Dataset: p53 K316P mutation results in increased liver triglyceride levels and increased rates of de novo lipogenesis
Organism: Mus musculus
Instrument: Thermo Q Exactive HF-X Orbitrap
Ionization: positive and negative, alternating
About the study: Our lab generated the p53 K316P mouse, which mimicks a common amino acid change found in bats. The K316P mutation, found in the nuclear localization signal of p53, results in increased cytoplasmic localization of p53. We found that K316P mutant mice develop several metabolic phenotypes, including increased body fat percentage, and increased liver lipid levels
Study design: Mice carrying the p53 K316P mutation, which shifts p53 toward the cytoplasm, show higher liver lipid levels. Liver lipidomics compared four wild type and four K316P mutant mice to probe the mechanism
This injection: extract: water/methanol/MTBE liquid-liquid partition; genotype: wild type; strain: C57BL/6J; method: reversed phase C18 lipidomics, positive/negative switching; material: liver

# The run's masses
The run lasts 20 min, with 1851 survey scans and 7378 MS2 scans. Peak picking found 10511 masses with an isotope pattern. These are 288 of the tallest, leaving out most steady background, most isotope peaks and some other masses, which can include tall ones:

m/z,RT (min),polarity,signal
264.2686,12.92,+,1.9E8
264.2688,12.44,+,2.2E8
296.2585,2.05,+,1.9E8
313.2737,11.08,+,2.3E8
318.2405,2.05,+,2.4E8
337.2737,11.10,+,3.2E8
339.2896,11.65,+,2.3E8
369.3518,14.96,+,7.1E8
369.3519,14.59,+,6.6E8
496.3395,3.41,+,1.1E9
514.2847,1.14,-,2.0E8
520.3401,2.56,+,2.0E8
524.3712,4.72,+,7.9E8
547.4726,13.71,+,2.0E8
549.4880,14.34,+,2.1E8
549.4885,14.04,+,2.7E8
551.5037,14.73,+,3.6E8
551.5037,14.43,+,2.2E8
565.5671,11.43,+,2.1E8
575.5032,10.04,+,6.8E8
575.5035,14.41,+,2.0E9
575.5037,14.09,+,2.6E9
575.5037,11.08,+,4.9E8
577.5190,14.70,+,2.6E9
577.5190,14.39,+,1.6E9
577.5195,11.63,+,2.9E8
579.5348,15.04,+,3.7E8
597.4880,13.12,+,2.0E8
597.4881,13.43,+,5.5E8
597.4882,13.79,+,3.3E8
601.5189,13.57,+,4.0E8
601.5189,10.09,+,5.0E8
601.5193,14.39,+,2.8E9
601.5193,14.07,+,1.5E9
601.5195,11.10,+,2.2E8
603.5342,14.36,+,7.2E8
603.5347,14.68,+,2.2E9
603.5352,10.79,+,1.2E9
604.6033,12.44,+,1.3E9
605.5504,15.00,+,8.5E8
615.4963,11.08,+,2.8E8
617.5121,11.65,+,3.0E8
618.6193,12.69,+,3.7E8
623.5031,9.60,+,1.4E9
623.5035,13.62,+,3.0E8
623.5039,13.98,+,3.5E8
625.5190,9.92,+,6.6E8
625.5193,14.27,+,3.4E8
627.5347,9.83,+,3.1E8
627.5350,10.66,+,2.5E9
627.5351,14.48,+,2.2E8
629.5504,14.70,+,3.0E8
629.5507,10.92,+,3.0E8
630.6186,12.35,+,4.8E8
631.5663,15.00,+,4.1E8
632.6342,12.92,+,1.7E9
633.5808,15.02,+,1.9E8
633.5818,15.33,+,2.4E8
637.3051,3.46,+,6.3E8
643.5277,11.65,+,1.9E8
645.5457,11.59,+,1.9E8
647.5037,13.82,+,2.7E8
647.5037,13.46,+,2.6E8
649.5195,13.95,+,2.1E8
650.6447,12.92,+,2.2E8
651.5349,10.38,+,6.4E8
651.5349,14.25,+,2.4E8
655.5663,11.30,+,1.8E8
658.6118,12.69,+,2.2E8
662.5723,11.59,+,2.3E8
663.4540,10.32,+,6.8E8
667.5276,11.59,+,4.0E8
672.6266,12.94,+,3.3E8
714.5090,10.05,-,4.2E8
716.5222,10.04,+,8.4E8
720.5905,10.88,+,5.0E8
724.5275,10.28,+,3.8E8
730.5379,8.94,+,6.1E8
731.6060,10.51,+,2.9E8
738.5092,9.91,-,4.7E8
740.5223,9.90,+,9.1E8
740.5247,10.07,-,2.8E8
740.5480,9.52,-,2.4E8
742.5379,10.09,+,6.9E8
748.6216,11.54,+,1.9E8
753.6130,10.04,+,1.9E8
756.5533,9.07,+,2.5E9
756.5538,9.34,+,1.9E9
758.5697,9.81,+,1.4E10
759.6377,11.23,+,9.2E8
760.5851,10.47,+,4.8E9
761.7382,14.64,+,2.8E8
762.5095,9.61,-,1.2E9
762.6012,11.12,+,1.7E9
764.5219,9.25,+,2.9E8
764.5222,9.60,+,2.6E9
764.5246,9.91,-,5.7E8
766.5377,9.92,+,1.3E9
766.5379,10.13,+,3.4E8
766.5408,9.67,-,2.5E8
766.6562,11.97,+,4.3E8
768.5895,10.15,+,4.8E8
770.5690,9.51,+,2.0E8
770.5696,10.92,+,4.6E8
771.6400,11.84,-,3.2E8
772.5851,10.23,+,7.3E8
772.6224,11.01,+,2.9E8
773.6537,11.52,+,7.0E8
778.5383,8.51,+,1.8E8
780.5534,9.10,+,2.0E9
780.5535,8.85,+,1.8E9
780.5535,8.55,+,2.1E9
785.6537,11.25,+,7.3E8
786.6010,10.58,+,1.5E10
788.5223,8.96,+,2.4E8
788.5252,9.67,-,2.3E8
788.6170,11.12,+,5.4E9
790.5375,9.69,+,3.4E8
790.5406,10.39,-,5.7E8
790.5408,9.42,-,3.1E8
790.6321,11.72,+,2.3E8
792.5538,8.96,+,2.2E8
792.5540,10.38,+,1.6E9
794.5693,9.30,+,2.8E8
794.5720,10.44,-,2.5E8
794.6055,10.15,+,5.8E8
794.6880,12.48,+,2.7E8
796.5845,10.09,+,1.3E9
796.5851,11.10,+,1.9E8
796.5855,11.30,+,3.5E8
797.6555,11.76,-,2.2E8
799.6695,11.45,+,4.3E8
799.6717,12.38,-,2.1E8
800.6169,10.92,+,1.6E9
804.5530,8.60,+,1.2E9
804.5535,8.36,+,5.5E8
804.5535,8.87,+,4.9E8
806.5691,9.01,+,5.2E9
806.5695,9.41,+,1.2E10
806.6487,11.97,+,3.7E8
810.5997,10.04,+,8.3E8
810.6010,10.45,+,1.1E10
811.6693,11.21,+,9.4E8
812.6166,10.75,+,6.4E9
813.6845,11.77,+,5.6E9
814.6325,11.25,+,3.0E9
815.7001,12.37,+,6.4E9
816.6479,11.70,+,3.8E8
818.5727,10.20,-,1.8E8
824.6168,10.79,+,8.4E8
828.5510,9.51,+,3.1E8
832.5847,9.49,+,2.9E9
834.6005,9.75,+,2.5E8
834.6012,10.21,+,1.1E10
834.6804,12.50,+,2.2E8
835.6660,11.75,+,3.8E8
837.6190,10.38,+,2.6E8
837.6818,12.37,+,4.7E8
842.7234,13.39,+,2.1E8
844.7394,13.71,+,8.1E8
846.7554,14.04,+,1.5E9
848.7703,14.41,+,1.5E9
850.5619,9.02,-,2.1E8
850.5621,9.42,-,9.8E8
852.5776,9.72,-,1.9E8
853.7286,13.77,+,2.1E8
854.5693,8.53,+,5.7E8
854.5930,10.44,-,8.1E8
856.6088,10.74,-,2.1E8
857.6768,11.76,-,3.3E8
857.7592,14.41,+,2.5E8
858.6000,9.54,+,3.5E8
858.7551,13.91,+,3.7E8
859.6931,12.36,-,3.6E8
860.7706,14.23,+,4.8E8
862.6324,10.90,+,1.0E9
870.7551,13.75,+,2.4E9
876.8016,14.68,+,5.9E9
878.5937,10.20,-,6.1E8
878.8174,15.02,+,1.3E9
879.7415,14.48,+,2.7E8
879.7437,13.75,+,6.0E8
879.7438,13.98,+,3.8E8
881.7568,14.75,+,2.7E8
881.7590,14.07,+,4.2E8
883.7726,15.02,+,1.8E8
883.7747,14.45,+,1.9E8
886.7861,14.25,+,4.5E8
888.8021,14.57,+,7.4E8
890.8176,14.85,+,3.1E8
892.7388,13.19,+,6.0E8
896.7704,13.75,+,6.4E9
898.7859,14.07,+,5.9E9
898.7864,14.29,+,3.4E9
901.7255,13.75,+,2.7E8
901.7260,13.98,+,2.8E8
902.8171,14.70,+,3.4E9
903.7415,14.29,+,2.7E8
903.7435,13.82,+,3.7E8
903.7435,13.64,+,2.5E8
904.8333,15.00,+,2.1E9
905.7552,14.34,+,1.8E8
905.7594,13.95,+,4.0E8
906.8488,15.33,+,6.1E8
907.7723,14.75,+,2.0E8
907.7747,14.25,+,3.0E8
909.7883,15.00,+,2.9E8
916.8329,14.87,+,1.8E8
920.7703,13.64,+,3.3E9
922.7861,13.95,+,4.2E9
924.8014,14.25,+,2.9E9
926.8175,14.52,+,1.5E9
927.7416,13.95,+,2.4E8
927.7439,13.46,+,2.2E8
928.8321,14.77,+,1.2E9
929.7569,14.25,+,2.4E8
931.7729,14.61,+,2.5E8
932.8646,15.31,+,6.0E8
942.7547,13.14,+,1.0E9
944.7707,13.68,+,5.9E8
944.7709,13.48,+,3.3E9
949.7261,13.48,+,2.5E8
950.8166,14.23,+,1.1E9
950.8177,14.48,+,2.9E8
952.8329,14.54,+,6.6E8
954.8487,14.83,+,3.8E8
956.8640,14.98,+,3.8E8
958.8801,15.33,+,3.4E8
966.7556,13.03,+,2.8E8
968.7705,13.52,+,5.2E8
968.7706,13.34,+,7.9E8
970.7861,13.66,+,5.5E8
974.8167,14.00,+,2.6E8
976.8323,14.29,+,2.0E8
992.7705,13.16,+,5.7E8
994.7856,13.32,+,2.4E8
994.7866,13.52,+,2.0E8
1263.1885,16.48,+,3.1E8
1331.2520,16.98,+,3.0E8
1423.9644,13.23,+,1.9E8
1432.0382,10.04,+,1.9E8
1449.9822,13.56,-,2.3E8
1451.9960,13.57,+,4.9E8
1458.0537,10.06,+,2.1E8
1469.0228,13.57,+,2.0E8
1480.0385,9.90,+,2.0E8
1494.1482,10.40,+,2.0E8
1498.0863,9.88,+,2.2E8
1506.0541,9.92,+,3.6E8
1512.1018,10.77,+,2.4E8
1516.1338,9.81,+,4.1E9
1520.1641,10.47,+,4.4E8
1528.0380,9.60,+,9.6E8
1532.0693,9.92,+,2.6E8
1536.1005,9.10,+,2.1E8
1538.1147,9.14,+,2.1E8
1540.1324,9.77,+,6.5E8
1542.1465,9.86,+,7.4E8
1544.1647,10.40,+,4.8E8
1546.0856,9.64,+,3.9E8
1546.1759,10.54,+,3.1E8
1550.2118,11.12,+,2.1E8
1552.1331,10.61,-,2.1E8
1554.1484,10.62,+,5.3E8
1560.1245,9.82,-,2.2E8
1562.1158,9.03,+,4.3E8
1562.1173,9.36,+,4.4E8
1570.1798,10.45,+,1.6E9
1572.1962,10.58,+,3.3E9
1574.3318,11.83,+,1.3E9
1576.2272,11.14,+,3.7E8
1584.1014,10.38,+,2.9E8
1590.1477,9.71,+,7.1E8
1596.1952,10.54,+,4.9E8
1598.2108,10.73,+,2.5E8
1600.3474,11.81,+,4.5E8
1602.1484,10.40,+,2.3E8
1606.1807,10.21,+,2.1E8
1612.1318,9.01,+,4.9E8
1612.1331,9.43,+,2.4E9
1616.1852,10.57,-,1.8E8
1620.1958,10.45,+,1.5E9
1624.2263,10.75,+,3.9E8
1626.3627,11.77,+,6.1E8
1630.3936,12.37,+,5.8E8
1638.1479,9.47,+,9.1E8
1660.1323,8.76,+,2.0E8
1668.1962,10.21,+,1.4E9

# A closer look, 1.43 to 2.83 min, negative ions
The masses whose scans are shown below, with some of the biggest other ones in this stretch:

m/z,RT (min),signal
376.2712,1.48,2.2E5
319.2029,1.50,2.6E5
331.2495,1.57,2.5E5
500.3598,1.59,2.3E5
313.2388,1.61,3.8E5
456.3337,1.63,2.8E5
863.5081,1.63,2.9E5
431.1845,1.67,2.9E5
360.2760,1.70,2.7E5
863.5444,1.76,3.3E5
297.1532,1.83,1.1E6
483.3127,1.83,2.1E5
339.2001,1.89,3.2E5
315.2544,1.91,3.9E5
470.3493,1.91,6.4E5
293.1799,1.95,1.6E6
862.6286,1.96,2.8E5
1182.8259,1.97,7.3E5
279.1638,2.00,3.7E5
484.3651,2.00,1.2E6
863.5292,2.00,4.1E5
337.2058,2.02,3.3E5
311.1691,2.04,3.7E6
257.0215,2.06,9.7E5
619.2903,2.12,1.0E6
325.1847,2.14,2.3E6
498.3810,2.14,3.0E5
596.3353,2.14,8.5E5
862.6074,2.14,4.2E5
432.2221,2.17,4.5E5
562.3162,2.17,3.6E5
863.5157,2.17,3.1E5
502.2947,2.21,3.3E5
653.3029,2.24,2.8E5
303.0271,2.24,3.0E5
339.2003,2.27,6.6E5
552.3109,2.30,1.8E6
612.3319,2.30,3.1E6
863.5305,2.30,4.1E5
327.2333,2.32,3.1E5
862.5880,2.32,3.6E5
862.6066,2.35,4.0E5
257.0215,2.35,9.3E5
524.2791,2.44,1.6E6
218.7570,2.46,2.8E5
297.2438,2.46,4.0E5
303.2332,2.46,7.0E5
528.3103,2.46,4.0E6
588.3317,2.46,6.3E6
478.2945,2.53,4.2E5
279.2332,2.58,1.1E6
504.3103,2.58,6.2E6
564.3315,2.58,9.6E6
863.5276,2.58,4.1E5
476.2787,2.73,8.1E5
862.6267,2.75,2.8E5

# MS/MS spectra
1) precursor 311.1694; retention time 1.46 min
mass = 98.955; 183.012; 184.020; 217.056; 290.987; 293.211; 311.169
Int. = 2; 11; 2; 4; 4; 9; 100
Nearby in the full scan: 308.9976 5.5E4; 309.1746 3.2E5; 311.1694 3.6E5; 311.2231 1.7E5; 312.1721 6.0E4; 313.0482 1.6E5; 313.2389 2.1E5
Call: Likely formula C17H28O3S ([M-H]-, ion C17H27O3S-).

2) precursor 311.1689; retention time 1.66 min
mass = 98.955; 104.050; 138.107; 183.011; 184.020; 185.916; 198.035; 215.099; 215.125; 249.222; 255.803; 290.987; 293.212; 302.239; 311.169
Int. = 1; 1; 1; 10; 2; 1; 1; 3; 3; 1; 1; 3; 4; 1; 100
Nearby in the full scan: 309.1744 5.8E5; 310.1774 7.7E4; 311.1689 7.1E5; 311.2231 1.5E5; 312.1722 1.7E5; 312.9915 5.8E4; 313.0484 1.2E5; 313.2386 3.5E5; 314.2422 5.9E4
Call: Composition C17H27O3S-; not identified further. A better scan would help confirm this.

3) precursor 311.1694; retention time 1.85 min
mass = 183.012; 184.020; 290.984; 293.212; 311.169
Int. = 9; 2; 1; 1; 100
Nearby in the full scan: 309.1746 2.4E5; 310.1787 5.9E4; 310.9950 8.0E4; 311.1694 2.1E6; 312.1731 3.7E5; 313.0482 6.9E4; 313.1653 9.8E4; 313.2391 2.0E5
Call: Composition C17H27O3S-; not identified further. A better scan would help confirm this.

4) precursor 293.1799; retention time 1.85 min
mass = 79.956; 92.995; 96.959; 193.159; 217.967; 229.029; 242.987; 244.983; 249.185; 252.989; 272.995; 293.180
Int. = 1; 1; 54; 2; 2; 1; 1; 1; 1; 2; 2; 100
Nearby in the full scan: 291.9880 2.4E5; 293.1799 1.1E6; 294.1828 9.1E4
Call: Likely formula C14H30O4S ([M-H]-, ion C14H29O4S-).

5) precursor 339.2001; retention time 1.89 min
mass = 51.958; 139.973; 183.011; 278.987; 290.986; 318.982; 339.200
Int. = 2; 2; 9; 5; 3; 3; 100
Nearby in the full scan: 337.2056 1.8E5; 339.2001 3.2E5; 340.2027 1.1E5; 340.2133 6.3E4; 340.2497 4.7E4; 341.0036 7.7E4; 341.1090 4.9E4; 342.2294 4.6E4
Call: Likely formula C19H32O3S ([M-H]-, ion C19H31O3S-).

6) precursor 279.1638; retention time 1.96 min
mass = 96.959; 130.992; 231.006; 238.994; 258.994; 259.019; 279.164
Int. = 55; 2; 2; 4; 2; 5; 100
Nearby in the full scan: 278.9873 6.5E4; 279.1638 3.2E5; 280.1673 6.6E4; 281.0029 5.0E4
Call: Likely formula C13H28O4S ([M-H]-, ion C13H27O4S-).

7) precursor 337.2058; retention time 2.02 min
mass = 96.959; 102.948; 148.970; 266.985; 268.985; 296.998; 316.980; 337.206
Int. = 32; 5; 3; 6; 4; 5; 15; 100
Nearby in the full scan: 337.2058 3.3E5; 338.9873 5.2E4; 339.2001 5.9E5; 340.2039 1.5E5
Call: Composition C16H33O5S-; not identified further.

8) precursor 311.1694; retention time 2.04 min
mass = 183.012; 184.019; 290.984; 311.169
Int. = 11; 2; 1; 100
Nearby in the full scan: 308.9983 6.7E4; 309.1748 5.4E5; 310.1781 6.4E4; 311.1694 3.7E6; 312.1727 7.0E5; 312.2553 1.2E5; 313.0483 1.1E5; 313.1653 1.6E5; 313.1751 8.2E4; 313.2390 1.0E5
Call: Composition C17H27O3S-; not identified further.

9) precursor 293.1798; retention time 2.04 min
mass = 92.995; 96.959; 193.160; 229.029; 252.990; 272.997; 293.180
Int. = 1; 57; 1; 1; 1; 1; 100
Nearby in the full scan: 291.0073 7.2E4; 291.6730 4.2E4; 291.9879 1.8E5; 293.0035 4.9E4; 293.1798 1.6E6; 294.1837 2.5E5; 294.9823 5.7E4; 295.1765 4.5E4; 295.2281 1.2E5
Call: Composition C14H29O4S-; not identified further. A better scan would help confirm this.

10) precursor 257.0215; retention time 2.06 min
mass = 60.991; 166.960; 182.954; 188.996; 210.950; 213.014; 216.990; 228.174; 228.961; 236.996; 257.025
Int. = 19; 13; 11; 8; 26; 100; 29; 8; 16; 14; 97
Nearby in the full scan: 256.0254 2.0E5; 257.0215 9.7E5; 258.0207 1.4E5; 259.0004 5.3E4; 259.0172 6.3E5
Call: Reads as nickel adduct ion (NiC6H16N2O3Cl-). Estimated probability 0.73.

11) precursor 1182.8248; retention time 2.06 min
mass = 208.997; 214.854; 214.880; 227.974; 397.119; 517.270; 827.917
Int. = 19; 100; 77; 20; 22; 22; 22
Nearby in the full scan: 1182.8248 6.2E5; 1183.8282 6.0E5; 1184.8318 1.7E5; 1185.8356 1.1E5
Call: Tentative composition C62H108N11O11-. Another ion of the same compound would help confirm this. Some main peaks are unassigned, so the spectrum may be mixed.

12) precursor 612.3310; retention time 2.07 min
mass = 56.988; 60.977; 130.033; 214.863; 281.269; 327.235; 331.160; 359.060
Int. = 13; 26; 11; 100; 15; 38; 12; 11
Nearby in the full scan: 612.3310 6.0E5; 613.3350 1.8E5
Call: Tentative composition C31H51NO9P-. Some main peaks are unassigned, so the spectrum may be mixed.

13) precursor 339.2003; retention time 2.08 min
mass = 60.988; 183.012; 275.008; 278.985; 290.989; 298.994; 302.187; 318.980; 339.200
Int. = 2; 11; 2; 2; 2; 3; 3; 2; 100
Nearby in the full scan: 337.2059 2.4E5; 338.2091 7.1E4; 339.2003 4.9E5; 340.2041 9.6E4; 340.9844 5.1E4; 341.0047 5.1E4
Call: Tentative composition C19H31O3S-. A better scan would help confirm this.

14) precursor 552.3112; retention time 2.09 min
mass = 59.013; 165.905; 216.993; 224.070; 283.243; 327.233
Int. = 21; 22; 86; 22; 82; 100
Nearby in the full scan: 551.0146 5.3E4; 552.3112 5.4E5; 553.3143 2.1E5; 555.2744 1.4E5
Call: Composition C29H47NO7P-; not identified further. Estimated probability 0.95. Class: Glycerophospholipids. A better scan would help confirm this.
Peaks:
- 224.070 = C7H15NO5P-
- 283.243 = C21H31-
- 327.233 = C15H36O5P-

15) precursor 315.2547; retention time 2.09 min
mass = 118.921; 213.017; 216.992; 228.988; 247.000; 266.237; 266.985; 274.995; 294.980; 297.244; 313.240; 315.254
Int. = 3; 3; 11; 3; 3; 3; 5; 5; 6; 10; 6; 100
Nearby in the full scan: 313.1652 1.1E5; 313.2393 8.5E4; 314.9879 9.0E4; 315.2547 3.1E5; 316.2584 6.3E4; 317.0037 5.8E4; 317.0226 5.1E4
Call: Tentative composition C18H35O4-.

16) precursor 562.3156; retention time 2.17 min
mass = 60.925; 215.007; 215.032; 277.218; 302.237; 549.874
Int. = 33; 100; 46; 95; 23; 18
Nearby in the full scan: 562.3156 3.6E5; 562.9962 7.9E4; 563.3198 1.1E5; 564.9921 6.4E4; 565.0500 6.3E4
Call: A weak lead: LPC 18:3, C26H48NO7P, [M+HCOO]-. Estimated probability 0.51.
Peaks:
- 215.032 = C5H12O7P-
- 277.218 = C18H29O2-

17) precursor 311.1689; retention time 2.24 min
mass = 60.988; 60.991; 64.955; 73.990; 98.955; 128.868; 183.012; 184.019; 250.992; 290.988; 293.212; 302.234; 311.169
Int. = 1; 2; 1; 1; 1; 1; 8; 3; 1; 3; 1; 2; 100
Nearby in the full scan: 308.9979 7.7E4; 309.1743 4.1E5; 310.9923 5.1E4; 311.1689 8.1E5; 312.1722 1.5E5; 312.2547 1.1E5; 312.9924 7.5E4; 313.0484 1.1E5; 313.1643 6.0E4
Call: Likely formula C17H28O3S ([M-H]-, ion C17H27O3S-).

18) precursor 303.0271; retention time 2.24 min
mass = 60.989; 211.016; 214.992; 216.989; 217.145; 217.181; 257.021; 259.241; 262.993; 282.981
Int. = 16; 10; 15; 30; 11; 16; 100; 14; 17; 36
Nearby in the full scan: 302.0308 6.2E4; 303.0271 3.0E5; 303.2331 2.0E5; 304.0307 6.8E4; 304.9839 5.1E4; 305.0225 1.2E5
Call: Likely inorganic or metal-containing ion. A better scan would help confirm this. Estimated probability 0.78.

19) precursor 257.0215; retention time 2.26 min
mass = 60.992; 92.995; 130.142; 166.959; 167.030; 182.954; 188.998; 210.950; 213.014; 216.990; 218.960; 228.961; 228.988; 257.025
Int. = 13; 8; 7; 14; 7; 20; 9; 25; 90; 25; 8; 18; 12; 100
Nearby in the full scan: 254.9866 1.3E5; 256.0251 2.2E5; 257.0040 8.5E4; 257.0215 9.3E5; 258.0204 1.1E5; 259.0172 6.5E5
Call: Reads as nickel adduct ion (NiC6H16N2O3Cl-). Estimated probability 0.73.

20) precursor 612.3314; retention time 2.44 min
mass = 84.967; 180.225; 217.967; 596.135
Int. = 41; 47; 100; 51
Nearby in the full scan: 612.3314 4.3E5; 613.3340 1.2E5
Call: Tentative composition C31H51NO9P-. A better scan would help confirm this. Some main peaks are unassigned, so the spectrum may be mixed.

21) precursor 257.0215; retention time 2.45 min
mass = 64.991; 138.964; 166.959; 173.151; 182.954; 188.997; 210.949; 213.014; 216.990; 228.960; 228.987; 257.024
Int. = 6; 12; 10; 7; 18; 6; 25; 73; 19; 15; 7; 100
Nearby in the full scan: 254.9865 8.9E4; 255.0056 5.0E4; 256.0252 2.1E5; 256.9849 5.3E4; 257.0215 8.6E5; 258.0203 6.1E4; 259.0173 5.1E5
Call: Reads as nickel adduct ion (NiC6H16N2O3Cl-). Estimated probability 0.73.

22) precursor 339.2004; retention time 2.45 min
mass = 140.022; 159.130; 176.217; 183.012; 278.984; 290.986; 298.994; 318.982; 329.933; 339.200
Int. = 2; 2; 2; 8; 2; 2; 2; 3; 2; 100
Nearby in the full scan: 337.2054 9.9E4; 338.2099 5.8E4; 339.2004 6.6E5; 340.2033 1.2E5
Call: Likely formula C19H32O3S ([M-H]-, ion C19H31O3S-).

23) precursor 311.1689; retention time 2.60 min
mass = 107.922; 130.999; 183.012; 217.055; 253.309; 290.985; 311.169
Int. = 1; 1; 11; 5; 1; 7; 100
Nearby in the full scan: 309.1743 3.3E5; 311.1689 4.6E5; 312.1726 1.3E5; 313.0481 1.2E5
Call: Composition C17H27O3S-; not identified further. A better scan would help confirm this.

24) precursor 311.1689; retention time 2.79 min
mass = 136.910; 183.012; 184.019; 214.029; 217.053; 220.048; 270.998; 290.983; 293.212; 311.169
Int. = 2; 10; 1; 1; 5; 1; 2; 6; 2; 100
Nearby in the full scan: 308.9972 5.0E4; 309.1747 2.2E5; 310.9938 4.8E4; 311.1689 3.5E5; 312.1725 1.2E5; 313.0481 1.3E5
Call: Likely formula C17H28O3S ([M-H]-, ion C17H27O3S-).

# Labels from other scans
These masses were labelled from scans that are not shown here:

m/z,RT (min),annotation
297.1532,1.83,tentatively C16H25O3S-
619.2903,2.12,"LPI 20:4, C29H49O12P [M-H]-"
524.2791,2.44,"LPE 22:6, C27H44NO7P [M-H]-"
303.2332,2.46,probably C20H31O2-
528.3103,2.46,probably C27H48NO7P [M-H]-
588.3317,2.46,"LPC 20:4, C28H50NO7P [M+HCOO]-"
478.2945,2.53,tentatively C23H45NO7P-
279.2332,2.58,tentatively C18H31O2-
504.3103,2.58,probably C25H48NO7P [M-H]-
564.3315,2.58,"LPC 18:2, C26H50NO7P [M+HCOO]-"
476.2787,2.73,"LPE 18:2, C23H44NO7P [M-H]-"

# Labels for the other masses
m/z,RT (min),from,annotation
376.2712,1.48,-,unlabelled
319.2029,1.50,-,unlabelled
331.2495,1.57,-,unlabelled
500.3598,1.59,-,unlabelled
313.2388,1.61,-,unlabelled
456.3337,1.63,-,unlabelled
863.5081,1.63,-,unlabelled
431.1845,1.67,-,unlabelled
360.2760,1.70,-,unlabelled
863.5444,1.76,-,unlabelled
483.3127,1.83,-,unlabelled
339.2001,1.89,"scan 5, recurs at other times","probably C19H32O3S [M-H]- (perhaps background, or a peak's tail)"
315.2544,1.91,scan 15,tentatively C18H35O4-
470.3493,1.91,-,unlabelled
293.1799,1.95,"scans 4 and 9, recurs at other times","probably C14H30O4S [M-H]- (perhaps background, or a peak's tail)"
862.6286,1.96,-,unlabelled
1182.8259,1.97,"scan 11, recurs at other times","tentatively C62H108N11O11- (the spectrum may be mixed) (perhaps background, or a peak's tail)"
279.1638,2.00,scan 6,probably C13H28O4S [M-H]-
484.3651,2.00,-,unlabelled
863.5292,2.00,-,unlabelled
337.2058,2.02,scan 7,probably C16H33O5S-
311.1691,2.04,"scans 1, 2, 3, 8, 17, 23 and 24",probably C17H28O3S [M-H]-
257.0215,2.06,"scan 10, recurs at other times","probably a nickel adduct ion (perhaps background, or a peak's tail)"
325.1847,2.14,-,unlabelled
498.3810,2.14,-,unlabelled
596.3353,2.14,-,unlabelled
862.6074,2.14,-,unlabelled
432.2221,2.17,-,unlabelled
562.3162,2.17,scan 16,"tentatively LPC 18:3, C26H48NO7P [M+HCOO]-"
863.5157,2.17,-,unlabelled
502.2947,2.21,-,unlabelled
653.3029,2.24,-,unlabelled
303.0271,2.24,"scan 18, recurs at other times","probably an inorganic or metal-containing ion (perhaps background, or a peak's tail)"
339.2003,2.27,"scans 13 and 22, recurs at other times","probably C19H32O3S [M-H]- (perhaps background, or a peak's tail)"
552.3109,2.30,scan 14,probably C29H47NO7P-
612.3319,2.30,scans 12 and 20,tentatively C31H51NO9P- (the spectrum may be mixed)
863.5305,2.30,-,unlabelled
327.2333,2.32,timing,probably an in-source fragment of the molecule that gives 612.3319 (tentatively C31H51NO9P-)
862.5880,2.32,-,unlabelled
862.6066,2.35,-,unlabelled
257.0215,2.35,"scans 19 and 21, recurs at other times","probably a nickel adduct ion (perhaps background, or a peak's tail)"
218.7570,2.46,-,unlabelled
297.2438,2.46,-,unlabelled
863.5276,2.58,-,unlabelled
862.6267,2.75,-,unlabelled